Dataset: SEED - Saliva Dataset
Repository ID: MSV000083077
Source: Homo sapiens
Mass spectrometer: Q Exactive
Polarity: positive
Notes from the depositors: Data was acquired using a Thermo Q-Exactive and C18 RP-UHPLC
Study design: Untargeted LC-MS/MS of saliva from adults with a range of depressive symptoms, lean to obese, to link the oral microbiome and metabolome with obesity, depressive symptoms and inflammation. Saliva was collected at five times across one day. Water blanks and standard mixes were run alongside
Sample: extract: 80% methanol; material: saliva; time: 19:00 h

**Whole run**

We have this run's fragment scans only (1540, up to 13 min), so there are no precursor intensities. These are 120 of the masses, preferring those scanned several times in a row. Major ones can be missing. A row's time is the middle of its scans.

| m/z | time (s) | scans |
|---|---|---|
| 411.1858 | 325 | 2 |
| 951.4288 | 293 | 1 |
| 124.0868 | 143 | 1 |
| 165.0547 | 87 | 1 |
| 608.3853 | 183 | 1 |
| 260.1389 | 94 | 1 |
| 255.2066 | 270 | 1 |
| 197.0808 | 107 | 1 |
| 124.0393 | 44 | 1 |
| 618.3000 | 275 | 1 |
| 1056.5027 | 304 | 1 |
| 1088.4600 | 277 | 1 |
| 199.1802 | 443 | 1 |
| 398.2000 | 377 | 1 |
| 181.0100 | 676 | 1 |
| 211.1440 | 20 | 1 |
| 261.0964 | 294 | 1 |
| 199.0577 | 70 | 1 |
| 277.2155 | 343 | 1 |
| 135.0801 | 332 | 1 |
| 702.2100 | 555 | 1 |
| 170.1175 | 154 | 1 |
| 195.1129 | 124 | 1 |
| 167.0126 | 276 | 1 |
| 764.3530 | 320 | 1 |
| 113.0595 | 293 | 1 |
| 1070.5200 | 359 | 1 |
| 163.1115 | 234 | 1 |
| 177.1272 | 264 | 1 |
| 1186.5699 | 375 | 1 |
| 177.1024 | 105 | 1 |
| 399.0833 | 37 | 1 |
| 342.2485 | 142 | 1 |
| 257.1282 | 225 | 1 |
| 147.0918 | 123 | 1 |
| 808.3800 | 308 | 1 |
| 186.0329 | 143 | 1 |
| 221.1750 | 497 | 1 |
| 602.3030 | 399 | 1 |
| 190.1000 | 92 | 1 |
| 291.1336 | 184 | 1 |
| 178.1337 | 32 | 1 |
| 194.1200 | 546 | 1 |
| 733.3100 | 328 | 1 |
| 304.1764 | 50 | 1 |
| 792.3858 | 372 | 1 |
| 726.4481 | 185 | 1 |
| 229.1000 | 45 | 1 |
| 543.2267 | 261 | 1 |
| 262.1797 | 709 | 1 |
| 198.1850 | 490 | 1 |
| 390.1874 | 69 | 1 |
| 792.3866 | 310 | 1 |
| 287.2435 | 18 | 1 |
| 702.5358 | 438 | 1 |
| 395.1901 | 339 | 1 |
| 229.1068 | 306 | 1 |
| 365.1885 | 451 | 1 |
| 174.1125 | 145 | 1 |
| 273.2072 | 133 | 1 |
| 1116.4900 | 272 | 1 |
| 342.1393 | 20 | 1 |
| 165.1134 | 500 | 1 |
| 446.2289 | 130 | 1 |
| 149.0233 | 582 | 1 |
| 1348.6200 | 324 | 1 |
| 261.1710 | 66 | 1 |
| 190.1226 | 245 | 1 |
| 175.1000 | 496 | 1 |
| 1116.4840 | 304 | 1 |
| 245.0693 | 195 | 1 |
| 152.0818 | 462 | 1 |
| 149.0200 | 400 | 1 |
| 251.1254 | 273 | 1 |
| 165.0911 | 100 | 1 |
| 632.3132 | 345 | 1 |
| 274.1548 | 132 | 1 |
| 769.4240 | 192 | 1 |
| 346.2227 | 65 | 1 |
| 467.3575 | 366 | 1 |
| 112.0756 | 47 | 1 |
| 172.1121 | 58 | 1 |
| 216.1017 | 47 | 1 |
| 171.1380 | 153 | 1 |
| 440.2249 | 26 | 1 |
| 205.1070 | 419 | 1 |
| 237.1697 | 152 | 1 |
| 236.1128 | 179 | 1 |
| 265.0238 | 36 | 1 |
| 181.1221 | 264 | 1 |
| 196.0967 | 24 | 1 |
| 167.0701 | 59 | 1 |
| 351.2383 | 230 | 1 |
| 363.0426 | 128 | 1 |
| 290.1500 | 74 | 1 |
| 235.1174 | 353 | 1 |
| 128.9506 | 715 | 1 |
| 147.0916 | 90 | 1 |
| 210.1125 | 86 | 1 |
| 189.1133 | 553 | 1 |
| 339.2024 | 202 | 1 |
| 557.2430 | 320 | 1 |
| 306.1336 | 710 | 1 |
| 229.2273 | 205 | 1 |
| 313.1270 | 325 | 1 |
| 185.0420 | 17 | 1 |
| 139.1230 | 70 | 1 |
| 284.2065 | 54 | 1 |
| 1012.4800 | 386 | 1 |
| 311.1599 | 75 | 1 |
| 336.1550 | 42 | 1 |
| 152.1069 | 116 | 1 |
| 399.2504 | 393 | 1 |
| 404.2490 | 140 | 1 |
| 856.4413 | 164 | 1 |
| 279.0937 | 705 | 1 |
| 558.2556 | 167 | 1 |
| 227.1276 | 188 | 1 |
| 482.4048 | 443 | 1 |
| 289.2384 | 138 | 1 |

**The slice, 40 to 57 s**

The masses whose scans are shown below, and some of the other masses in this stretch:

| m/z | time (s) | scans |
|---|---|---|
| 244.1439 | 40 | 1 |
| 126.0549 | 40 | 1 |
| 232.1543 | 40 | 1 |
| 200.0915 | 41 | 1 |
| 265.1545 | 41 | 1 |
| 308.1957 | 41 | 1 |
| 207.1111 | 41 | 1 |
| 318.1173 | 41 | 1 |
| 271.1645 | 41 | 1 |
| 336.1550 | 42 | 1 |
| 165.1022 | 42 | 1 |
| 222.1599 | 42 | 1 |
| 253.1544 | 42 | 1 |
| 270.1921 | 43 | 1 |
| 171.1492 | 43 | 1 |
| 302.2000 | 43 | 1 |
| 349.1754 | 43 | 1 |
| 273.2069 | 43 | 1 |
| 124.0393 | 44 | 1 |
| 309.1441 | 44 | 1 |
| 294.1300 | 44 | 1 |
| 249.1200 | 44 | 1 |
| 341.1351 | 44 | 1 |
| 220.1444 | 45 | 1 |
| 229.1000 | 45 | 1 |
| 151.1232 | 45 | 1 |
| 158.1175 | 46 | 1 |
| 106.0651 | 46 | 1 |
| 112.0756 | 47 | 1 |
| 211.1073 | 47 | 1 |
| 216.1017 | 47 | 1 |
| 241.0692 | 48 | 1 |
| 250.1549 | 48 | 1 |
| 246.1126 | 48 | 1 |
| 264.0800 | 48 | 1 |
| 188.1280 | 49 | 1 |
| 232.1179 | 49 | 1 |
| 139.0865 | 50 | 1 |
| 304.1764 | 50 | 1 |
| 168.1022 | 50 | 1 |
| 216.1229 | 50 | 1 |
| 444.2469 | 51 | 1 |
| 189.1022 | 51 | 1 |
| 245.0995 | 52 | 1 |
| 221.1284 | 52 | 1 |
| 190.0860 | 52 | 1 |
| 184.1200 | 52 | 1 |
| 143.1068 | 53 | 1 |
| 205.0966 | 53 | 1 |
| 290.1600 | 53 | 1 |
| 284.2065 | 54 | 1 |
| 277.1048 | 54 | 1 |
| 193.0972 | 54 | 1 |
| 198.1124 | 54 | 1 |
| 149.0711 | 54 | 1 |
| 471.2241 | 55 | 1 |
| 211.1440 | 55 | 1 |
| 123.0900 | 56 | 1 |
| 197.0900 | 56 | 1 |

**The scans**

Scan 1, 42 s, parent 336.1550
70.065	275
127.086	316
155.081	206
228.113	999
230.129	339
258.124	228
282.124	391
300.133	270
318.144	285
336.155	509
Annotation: Ion C16H22N3O5+, likely [M+H]+ of C16H21N3O5; structure open.
Peak assignments: 336.155 = precursor | 318.144 = C16H20N3O4+ (H2O lost) | 300.133 = C16H18N3O3+ (2 H2O lost) | 282.124 = C16H16N3O2+ (3 H2O lost) | 258.124 = C14H16N3O2+ (C2H6O3 lost) | 230.129 = C13H16N3O+ (C3H6O4 lost) | 228.113 = C13H14N3O+ (C3H8O4 lost) | 155.081 = C7H11N2O2+ (C9H11NO3 lost) | 127.086 = C6H11N2O+ | 70.065 = C4H8N+
Structure candidates for C16H21N3O5 [M+H]+, most likely first: Cc1cc(C)cc(-c2n[nH]c(C3OC(CO)C(O)C(O)C3O)n2)c1 (11%) | Cc1nccn1-c1cccc(NCC(=O)C(O)C(O)C(O)CO)c1 (in silico) (3%) | Cn1c(CCCC(=O)O)nc2cc(N(CCO)CC(=O)O)ccc21 (in silico) (3%) | other (83%)

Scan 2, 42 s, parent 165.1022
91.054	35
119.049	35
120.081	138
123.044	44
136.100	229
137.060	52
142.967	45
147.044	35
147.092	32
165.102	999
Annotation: Ion C9H13N2O+, likely [M+H]+ of C9H12N2O; structure open.
Peak assignments: 165.102 = precursor | 147.092 = C9H11N2+ (H2O lost) | 136.100 = C8H12N2+• | 120.081 = C8H10N+ (CH3NO lost) | 119.049 = C8H7O+ (CH6N2 lost) | 91.054 = C7H7+ (C2H6N2O lost)

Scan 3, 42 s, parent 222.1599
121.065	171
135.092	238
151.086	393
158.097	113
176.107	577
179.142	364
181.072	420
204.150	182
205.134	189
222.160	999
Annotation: Ion C12H20N3O+, likely [M+H]+ of C12H19N3O; structure open.
Peak assignments: 222.160 = precursor | 205.134 = C12H17N2O+ (NH3 lost) | 204.150 = C12H18N3+ (H2O lost) | 179.142 = C10H17N3+• | 176.107 = C11H14NO+ (CH6N2 lost) | 158.097 = C11H12N+ | 151.086 = C8H11N2O+ (C4H9N lost) | 135.092 = C8H11N2+ (C4H9NO lost) | 121.065 = C8H9O+ (C4H11N3 lost)

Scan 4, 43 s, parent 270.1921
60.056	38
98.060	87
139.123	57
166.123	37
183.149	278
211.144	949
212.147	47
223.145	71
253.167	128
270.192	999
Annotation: Ion C12H24N5O2+, likely [M+H]+ of C12H23N5O2; structure open. Likely class: Carboxylic acids and derivatives.
Peak assignments: 270.192 = precursor | 253.167 = C12H21N4O2+ (NH3 lost) | 211.144 = C11H19N2O2+ (CH5N3 lost) | 183.149 = C10H19N2O+ (C2H5N3O lost) | 139.123 = C8H15N2+ (C4H9N3O2 lost) | 98.060 = C5H8NO+ (C7H16N4O lost)
Structure candidates for C12H23N5O2 [M+H]+, most likely first: cyclo(L-Leu-Arg), CC(C)CC1NC(=O)C(CCCNC(=N)N)NC1=O (44%) | CCC(C)C1NC(=O)C(CCCNC(=N)N)NC1=O (in silico) (7%) | other (49%)

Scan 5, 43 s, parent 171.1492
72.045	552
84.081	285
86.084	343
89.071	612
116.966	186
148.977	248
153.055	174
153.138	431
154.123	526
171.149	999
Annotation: Ion C9H19N2O+, likely [M+H]+ of C9H18N2O; structure open.
Peak assignments: 171.149 = precursor | 154.123 = C9H16NO+ (NH3 lost) | 153.138 = C9H17N2+ (H2O lost) | 89.071 = C3H9N2O+ (C6H10 lost) | 84.081 = C5H10N+ (C4H9NO lost) | 72.045 = C3H6NO+ (C6H13N lost)
Structure candidates for C9H18N2O [M+H]+, most likely first: N-(4-aminobutyl)-3-methylbut-2-enamide, CC(C)=CC(=O)NCCCCN (16%) | 3-Cyclohexyl-1,1-dimethylurea, CN(C)C(=O)NC1CCCCC1 (4%) | other (80%)

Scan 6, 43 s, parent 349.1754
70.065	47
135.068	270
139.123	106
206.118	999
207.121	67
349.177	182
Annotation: Ion C18H25N2O5+, likely [M+H]+ of C18H24N2O5; structure open. Likely class: Carboxylic acids and derivatives.
Peak assignments: 349.177 = precursor | 206.118 = C12H16NO2+ (C6H9NO3 lost) | 139.123 = C8H15N2+ | 135.068 = C8H9NO+• | 70.065 = C4H8N+
Structure candidates for C18H24N2O5 [M+H]+, most likely first: Enalaprilat, CC(NC(CCc1ccccc1)C(=O)O)C(=O)N1CCCC1C(=O)O (17%) | CC(=O)C(C)NC(Cc1ccc(O)cc1)C(=O)N1CCCC1C(=O)O (in silico) (3%) | other (80%)

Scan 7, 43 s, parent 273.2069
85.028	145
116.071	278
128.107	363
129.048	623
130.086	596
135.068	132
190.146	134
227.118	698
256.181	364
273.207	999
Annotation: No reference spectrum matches. No confident formula. Precursor loses NH3 to 256.181. By mass alone: 85.028 C4H5O2+.

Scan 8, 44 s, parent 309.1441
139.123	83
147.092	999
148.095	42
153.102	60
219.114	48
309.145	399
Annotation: Tentative composition C15H21N2O5+.
Peak assignments: 309.145 = precursor | 219.114 = C12H15N2O2+ (C3H6O3 lost) | 153.102 = C8H13N2O+ (C7H8O4 lost) | 147.092 = C9H11N2+ (C6H10O5 lost) | 139.123 = C8H15N2+ (C7H6O5 lost)

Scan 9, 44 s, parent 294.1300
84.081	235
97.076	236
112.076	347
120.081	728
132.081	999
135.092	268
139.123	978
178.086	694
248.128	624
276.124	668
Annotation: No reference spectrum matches. Candidate ion formulas, none certain: C10H20N3O7+, score 0.10. By mass alone: 132.081 C9H10N+, 120.081 C8H10N+, 112.076 C6H10NO+, 97.076 C5H9N2+, 84.081 C5H10N+. Often a marker: 120.081 (phenylalanine immonium), 84.081 (lysine or pipecolate immonium); isomers are possible.

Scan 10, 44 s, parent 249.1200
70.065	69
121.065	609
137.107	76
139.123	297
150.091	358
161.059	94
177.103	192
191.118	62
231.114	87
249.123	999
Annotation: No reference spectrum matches. No confident formula. By mass alone: 150.091 C9H12NO+, 139.123 C8H15N2+, 137.107 C8H13N2+, 121.065 C8H9O+, 70.065 C4H8N+.

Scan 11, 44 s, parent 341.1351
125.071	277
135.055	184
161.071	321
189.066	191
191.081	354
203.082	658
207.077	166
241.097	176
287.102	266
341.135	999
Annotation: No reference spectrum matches. Candidate ion formulas, none certain: C15H21N2O7+, score 0.35. Precursor loses C6H12O6 to 161.071. By mass alone: 125.071 C6H9N2O+.

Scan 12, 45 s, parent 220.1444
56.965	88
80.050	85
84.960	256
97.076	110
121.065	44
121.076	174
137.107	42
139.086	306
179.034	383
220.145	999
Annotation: Tentative composition C12H18N3O+. Another ion of the same compound would help confirm this.
Peak assignments: 220.145 = precursor | 139.086 = C7H11N2O+ (C5H7N lost) | 137.107 = C8H13N2+ (C4H5NO lost) | 121.076 = C7H9N2+ (C5H9NO lost) | 121.065 = C8H9O+ (C4H9N3 lost) | 97.076 = C5H9N2+ (C7H9NO lost) | 80.050 = C5H6N+ (C7H12N2O lost)

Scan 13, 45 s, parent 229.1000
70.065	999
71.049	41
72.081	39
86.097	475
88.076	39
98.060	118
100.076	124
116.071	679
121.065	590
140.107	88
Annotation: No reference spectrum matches. Candidate ion formulas, none certain: C10H17N2O2S+, score 0.61. Under C10H17N2O2S+: assigned product ions: 140.107 C8H14NO+, 121.065 C8H9O+, 116.071 C5H10NO2+, 100.076 C5H10NO+, 98.060 C5H8NO+, 86.097 C5H12N+, 71.049 C4H7O+, 70.065 C4H8N+.

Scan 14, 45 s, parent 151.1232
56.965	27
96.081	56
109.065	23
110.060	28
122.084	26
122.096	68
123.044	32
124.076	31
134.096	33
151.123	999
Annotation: Ion C9H15N2+, likely [M+H]+ of C9H14N2; structure open.
Peak assignments: 151.123 = precursor | 134.096 = C9H12N+ (NH3 lost) | 122.096 = C8H12N+ (CH3N lost) | 122.084 = C7H10N2+• | 96.081 = C6H10N+ (C3H5N lost)

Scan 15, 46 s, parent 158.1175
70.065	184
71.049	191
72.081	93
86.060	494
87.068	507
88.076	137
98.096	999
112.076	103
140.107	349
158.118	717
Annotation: Ion C8H16NO2+, likely [M+H]+ of C8H15NO2; structure open.
Peak assignments: 158.118 = precursor | 140.107 = C8H14NO+ (H2O lost) | 112.076 = C6H10NO+ (C2H6O lost) | 98.096 = C6H12N+ (C2H4O2 lost) | 88.076 = C4H10NO+ (C4H6O lost) | 86.060 = C4H8NO+ (C4H8O lost) | 72.081 = C4H10N+ (C4H6O2 lost) | 71.049 = C4H7O+ (C4H9NO lost) | 70.065 = C4H8N+ (C4H8O2 lost)

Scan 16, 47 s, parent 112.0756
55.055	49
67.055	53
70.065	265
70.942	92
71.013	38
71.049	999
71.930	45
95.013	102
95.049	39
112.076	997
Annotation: Composition C6H10NO+; not identified further.
Peak assignments: 112.076 = precursor | 71.049 = C4H7O+ (C2H3N lost) | 70.065 = C4H8N+ (C2H2O lost) | 67.055 = C5H7+ (CH3NO lost) | 55.055 = C4H7+ (C2H3NO lost)

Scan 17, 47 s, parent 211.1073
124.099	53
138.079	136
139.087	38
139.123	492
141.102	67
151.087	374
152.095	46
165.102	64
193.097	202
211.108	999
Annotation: Ion C10H15N2O3+, likely [M+H]+ of C10H14N2O3; structure open.
Peak assignments: 211.108 = precursor | 193.097 = C10H13N2O2+ (H2O lost) | 165.102 = C9H13N2O+ (CH2O2 lost) | 151.087 = C8H11N2O+ (C2H4O2 lost) | 141.102 = C7H13N2O+ (C3H2O2 lost) | 139.123 = C8H15N2+ (C2O3 lost) | 139.087 = C7H11N2O+ (C3H4O2 lost) | 138.079 = C7H10N2O+•

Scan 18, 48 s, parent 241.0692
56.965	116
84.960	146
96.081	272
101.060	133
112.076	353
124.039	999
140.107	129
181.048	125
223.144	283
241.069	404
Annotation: Tentative composition C9H14NaO6+. This scan alone may not settle the call.

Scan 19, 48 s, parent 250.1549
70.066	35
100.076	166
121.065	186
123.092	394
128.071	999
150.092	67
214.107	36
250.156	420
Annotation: Composition C13H20N3O2+; not identified further. Likely class: Carboxylic acids and derivatives.
Peak assignments: 250.156 = precursor | 150.092 = C9H12NO+ (C4H8N2O lost) | 128.071 = C6H10NO2+ (C7H10N2 lost) | 123.092 = C7H11N2+ (C6H9NO2 lost) | 121.065 = C8H9O+ (C5H11N3O lost) | 100.076 = C5H10NO+ (C8H10N2O lost)

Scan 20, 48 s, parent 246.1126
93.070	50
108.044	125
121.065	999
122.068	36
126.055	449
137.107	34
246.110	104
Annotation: Tentative composition C14H16NO3+.
Peak assignments: 246.110 = precursor | 126.055 = C6H8NO2+ (C8H8O lost) | 121.065 = C8H9O+ (C6H7NO2 lost) | 108.044 = C6H6NO+ (C8H10O2 lost) | 93.070 = C7H9+ (C7H7NO3 lost)

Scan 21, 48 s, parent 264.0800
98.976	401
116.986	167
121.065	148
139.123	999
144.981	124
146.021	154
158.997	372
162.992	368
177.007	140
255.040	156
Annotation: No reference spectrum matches. No confident formula. By mass alone: 121.065 C8H9O+.

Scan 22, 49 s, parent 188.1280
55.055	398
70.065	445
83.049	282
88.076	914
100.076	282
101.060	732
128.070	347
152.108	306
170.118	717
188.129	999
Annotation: Ion C9H18NO3+, likely [M+H]+ of C9H17NO3; structure open.
Peak assignments: 188.129 = precursor | 170.118 = C9H16NO2+ (H2O lost) | 152.108 = C9H14NO+ (2 H2O lost) | 128.070 = C6H10NO2+ (C3H8O lost) | 101.060 = C5H9O2+ (C4H9NO lost) | 100.076 = C5H10NO+ (C4H8O2 lost) | 88.076 = C4H10NO+ (C5H8O2 lost) | 83.049 = C5H7O+ (C4H11NO2 lost) | 70.065 = C4H8N+ (C5H10O3 lost) | 55.055 = C4H7+ (C5H11NO3 lost)

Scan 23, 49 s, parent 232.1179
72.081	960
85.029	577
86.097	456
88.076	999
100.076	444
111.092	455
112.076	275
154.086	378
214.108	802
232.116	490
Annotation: Composition C10H18NO5+; not identified further.
Peak assignments: 232.116 = precursor | 214.108 = C10H16NO4+ (H2O lost) | 154.086 = C8H12NO2+ (C2H6O3 lost) | 112.076 = C6H10NO+ (C4H8O4 lost) | 100.076 = C5H10NO+ (C5H8O4 lost) | 88.076 = C4H10NO+ (C6H8O4 lost) | 86.097 = C5H12N+ (C5H6O5 lost) | 85.029 = C4H5O2+ (C6H13NO3 lost) | 72.081 = C4H10N+ (C6H8O5 lost)

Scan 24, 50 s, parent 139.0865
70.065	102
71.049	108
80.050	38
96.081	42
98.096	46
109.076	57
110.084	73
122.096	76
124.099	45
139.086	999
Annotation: Ion C7H11N2O+, likely [M+H]+ of C7H10N2O; structure open.
Peak assignments: 139.086 = precursor | 109.076 = C6H9N2+ (CH2O lost) | 96.081 = C6H10N+ (HNCO lost) | 80.050 = C5H6N+ (C2H5NO lost) | 71.049 = C4H7O+ (C3H4N2 lost) | 70.065 = C4H8N+ (C3H3NO lost)
Structure candidates for C7H10N2O [M+H]+, most likely first: 3,5-dimethyl-1,6-dihydropyridazine-6-carbaldehyde, CC1=CC(C)=NNC1C=O (6%) | 3-imino-5,6,7,8-tetrahydropyrrolizin-1-ol, N=C1C=C(O)C2CCCN12 (6%) | other (88%)

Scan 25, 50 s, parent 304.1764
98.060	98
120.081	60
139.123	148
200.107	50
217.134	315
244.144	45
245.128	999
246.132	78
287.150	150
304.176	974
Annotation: [M+H]+ of C15H21N5O2; probably N=C(N)NCCCC1NC(=O)C(Cc2ccccc2)NC1=O or a near isomer. Likely class: Carboxylic acids and derivatives.
Peak assignments: 304.176 = precursor | 287.150 = C15H19N4O2+ (NH3 lost) | 245.128 = C14H17N2O2+ (CH5N3 lost) | 244.144 = C14H18N3O+ (CH4N2O lost) | 217.134 = C13H17N2O+ (C2H5N3O lost) | 200.107 = C13H14NO+ (C2H8N4O lost) | 139.123 = C8H15N2+ (C7H7N3O2 lost) | 120.081 = C8H10N+ (C7H12N4O2 lost) | 98.060 = C5H8NO+

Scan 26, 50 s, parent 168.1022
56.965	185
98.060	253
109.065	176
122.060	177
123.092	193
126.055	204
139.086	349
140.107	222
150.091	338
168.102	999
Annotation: Composition C9H14NO2+; not identified further.
Peak assignments: 168.102 = precursor | 150.091 = C9H12NO+ (H2O lost) | 140.107 = C8H14NO+ (CO lost) | 126.055 = C6H8NO2+ (C3H6 lost) | 122.060 = C7H8NO+ (C2H6O lost) | 109.065 = C7H9O+ (C2H5NO lost) | 98.060 = C5H8NO+ (C4H6O lost)
Structure candidates, most likely first: pyrithyldione, CCC1(CC)C(=O)C=CN=C1O as [M+H]+ (10%) | 1-(4-hydroxy-2,6-dimethyl-5,6-dihydropyridin-3-yl)ethanone, CC(=O)C1=C(O)CC(C)N=C1C as [M+H]+ (6%) | Ecgonine, CN1C2CCC1C(C(=O)O)C(O)C2 as [M+H-H2O]+ (4%) | other (80%)

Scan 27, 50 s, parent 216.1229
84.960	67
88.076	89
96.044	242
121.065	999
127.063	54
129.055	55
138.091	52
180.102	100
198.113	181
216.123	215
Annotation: Ion C10H18NO4+, likely [M+H]+ of C10H17NO4; structure open.
Peak assignments: 216.123 = precursor | 198.113 = C10H16NO3+ (H2O lost) | 180.102 = C10H14NO2+ (2 H2O lost) | 138.091 = C8H12NO+ (C2H6O3 lost) | 129.055 = C6H9O3+ (C4H9NO lost) | 121.065 = C8H9O+ | 96.044 = C5H6NO+ (C5H12O3 lost) | 88.076 = C4H10NO+ (C6H8O3 lost)

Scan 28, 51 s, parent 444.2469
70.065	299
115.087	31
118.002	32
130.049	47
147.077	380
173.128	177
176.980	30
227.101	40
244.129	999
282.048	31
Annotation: Ion C19H34N5O7+, likely [M+H]+ of C19H33N5O7; structure open.
Peak assignments: 244.129 = C10H18N3O4+ | 173.128 = C8H17N2O2+ | 147.077 = C5H11N2O3+ | 130.049 = C5H8NO3+ | 70.065 = C4H8N+
Structure candidates for C19H33N5O7 [M+H]+, most likely first: CCC(C)C(NC(=O)C(N)CO)C(=O)N1CCCC1C(=O)NC(CCC(N)=O)C(=O)O (in silico) (13%) | CC(C)CC(NC(=O)C(N)CO)C(=O)N1CCCC1C(=O)NC(CCC(N)=O)C(=O)O (in silico) (6%) | other (81%)

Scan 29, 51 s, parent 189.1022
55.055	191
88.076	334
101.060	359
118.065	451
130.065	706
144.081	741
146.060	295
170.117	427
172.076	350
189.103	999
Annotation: Ion C11H13N2O+, likely [M+H]+ of C11H12N2O; structure open. Likely class: Indoles and derivatives.
Peak assignments: 189.103 = precursor | 172.076 = C11H10NO+ (NH3 lost) | 146.060 = C9H8NO+ (C2H5N lost) | 144.081 = C10H10N+ (CH3NO lost) | 130.065 = C9H8N+ (C2H5NO lost) | 118.065 = C8H8N+ (C3H5NO lost) | 55.055 = C4H7+ (C7H6N2O lost)
Structure candidates for C11H12N2O [M+H]+, most likely first: N-(1H-indol-3-ylmethyl)-N-methylformamide, CN(C=O)Cc1c[nH]c2ccccc12 (7%) | N-[2-(1H-indol-3-yl)ethyl]formamide, O=CNCCc1c[nH]c2ccccc12 (4%) | other (89%)

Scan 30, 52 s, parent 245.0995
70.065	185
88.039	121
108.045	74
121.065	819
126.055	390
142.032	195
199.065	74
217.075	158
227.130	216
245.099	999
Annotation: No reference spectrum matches. No confident formula. By mass alone: 126.055 C6H8NO2+, 121.065 C8H9O+, 108.045 C6H6NO+, 88.039 C3H6NO2+, 70.065 C4H8N+. Often a marker: 70.065 (proline immonium); isomers are possible.

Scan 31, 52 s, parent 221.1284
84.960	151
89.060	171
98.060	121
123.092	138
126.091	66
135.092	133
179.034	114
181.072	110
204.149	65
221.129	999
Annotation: Tentative composition C12H17N2O2+.
Peak assignments: 221.129 = precursor | 135.092 = C8H11N2+ (C4H6O2 lost) | 126.091 = C7H12NO+ (C5H5NO lost) | 123.092 = C7H11N2+ (C5H6O2 lost) | 98.060 = C5H8NO+ (C7H9NO lost)

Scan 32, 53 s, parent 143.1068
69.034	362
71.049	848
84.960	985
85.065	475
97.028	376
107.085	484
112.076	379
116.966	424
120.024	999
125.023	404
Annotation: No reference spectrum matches. No confident formula. Precursor loses 2 H2O to 107.085. By mass alone: 112.076 C6H10NO+, 85.065 C5H9O+, 71.049 C4H7O+, 69.034 C4H5O+.

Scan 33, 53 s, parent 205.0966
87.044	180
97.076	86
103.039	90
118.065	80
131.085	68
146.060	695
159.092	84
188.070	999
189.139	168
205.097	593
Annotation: Ion C11H13N2O2+, likely [M+H]+ of C11H12N2O2; structure open.
Peak assignments: 205.097 = precursor | 188.070 = C11H10NO2+ (NH3 lost) | 159.092 = C10H11N2+ (CH2O2 lost) | 146.060 = C9H8NO+ (C2H5NO lost) | 131.085 = C10H11+ (CH2N2O2 lost) | 118.065 = C8H8N+ (C3H5NO2 lost) | 97.076 = C5H9N2+ (C6H4O2 lost) | 87.044 = C4H7O2+ (C7H6N2 lost)
Structure candidates for C11H12N2O2 [M+H]+, most likely first: 2-(1H-indol-3-ylmethylamino)acetic acid, O=C(O)CNCc1c[nH]c2ccccc12 (14%) | Tryptophan, NC(Cc1c[nH]c2ccccc12)C(=O)O (9%) | other (77%)

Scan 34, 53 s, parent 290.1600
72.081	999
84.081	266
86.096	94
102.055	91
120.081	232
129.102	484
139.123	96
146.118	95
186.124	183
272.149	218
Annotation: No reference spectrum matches. No confident formula. Precursor loses H2O to 272.149. By mass alone: 146.118 C7H16NO2+, 139.123 C8H15N2+, 129.102 C6H13N2O+, 102.055 C4H8NO2+, 86.096 C5H12N+, 84.081 C5H10N+, 72.081 C4H10N+. Often a marker: 84.081 (lysine or pipecolate immonium); isomers are possible.

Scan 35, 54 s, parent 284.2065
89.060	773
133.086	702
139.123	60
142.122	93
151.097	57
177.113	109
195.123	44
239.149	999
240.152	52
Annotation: [M+NH4]+ of C12H26O6; best candidate, uncertain: 3,6,9,12,15-Pentaoxaheptadecan-1-ol, CCOCCOCCOCCOCCOCCO. Likely class: Organooxygen compounds.
Peak assignments: 239.149 = C10H23O6+ (C2H7N lost) | 195.123 = C8H19O5+ (C4H11NO lost) | 151.097 = C6H15O4+ (C6H15NO2 lost) | 133.086 = C6H13O3+ | 89.060 = C4H9O2+
Structure candidates for C12H26O6 [M+NH4]+, most likely first: 3,6,9,12,15-Pentaoxaheptadecan-1-ol, CCOCCOCCOCCOCCOCCO (54%) | other (46%)

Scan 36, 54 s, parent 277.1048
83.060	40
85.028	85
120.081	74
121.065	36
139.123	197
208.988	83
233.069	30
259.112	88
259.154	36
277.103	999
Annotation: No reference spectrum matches. No confident formula. By mass alone: 139.123 C8H15N2+, 120.081 C8H10N+, 85.028 C4H5O2+, 83.060 C4H7N2+. Often a marker: 120.081 (phenylalanine immonium); isomers are possible.

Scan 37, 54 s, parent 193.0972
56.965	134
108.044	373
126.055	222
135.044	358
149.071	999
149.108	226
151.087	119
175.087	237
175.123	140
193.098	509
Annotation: Composition C10H13N2O2+; not identified further.
Peak assignments: 193.098 = precursor | 175.087 = C10H11N2O+ (H2O lost) | 151.087 = C8H11N2O+ (C2H2O lost) | 149.108 = C9H13N2+ (CO2 lost) | 149.071 = C8H9N2O+ (C2H4O lost) | 135.044 = C8H7O2+ (C2H6N2 lost) | 126.055 = C6H8NO2+ (C4H5N lost) | 108.044 = C6H6NO+ (C4H7NO lost)

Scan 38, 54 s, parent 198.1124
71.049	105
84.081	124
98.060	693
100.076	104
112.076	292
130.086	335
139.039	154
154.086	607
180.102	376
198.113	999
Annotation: Composition C10H16NO3+; not identified further.
Peak assignments: 198.113 = precursor | 180.102 = C10H14NO2+ (H2O lost) | 154.086 = C8H12NO2+ (C2H4O lost) | 139.039 = C7H7O3+ (C3H9N lost) | 130.086 = C6H12NO2+ (C4H4O lost) | 112.076 = C6H10NO+ (C4H6O2 lost) | 100.076 = C5H10NO+ (C5H6O2 lost) | 98.060 = C5H8NO+ (C5H8O2 lost) | 84.081 = C5H10N+ (C5H6O3 lost) | 71.049 = C4H7O+ (C6H9NO2 lost)

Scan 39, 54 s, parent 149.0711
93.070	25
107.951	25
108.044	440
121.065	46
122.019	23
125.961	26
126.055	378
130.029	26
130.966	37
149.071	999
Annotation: Composition C8H9N2O+; not identified further.
Peak assignments: 149.071 = precursor | 108.044 = C6H6NO+ (C2H3N lost) | 93.070 = C7H9+ (CN2O lost)

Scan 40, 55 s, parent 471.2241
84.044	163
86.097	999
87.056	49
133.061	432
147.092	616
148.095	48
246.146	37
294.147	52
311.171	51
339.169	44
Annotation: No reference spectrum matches. Candidate ion formulas, none certain: C24H31N4O6+, score 0.15. By mass alone: 147.092 C9H11N2+, 86.097 C5H12N+, 84.044 C4H6NO+. Often a marker: 86.097 (leucine or isoleucine immonium), 84.044 (glutamate or glutamine fragment); isomers are possible.

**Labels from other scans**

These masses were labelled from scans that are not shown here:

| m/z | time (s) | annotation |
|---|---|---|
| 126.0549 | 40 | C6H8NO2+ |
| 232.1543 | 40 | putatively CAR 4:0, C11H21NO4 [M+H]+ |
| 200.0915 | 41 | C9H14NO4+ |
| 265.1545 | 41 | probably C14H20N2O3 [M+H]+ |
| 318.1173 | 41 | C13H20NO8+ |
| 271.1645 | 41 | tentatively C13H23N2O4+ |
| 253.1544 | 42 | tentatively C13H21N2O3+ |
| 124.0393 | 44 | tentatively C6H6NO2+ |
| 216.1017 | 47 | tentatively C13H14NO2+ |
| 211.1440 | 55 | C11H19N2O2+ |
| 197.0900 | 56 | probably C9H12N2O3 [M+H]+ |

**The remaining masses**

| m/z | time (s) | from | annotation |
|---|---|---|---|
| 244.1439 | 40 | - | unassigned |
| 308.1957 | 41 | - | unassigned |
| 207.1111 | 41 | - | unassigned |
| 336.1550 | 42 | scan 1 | probably C16H21N3O5 [M+H]+ |
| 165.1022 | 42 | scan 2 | probably C9H12N2O [M+H]+ |
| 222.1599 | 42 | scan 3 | probably C12H19N3O [M+H]+ |
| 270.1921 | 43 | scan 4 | probably C12H23N5O2 [M+H]+ |
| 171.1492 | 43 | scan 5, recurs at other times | probably C9H18N2O [M+H]+ (perhaps background, or a peak's tail) |
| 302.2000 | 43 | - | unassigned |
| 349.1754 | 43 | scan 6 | probably C18H24N2O5 [M+H]+ |
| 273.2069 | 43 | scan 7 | unassigned |
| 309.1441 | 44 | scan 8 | tentatively C15H21N2O5+ |
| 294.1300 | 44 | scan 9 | unassigned |
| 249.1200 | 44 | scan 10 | unassigned |
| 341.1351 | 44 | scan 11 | unassigned |
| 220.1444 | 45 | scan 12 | tentatively C12H18N3O+ |
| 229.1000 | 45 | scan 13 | unassigned |
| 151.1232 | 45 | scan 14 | probably C9H14N2 [M+H]+ |
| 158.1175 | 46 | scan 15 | probably C8H15NO2 [M+H]+ |
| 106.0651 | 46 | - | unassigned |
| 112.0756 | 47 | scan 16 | C6H10NO+ |
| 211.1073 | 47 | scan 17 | probably C10H14N2O3 [M+H]+ |
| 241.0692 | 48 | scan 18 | tentatively C9H14NaO6+ |
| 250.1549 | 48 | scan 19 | C13H20N3O2+ |
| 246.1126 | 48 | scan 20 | tentatively C14H16NO3+ |
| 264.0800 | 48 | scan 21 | unassigned |
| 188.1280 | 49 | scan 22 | probably C9H17NO3 [M+H]+ |
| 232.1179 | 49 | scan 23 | C10H18NO5+ |
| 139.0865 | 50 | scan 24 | probably C7H10N2O [M+H]+ |
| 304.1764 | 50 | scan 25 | likely N=C(N)NCCCC1NC(=O)C(Cc2ccccc2)NC1=O or an isomer, C15H21N5O2 [M+H]+ |
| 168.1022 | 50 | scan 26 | C9H14NO2+ |
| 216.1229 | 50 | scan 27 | probably C10H17NO4 [M+H]+ |
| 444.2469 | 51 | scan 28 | probably C19H33N5O7 [M+H]+ |
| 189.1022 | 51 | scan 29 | probably C11H12N2O [M+H]+ |
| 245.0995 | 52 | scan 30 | unassigned |
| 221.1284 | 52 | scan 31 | tentatively C12H17N2O2+ |
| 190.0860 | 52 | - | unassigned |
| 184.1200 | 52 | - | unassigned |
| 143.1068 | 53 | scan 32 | unassigned |
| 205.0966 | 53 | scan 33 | probably C11H12N2O2 [M+H]+ |
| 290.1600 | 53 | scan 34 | unassigned |
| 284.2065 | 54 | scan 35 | tentatively 3,6,9,12,15-Pentaoxaheptadecan-1-ol, C12H26O6 [M+NH4]+, usually a lab contaminant |
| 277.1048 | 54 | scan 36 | unassigned |
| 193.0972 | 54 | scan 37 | C10H13N2O2+ |
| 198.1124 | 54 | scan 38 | C10H16NO3+ |
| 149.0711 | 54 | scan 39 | C8H9N2O+ |
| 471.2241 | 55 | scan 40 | unassigned |
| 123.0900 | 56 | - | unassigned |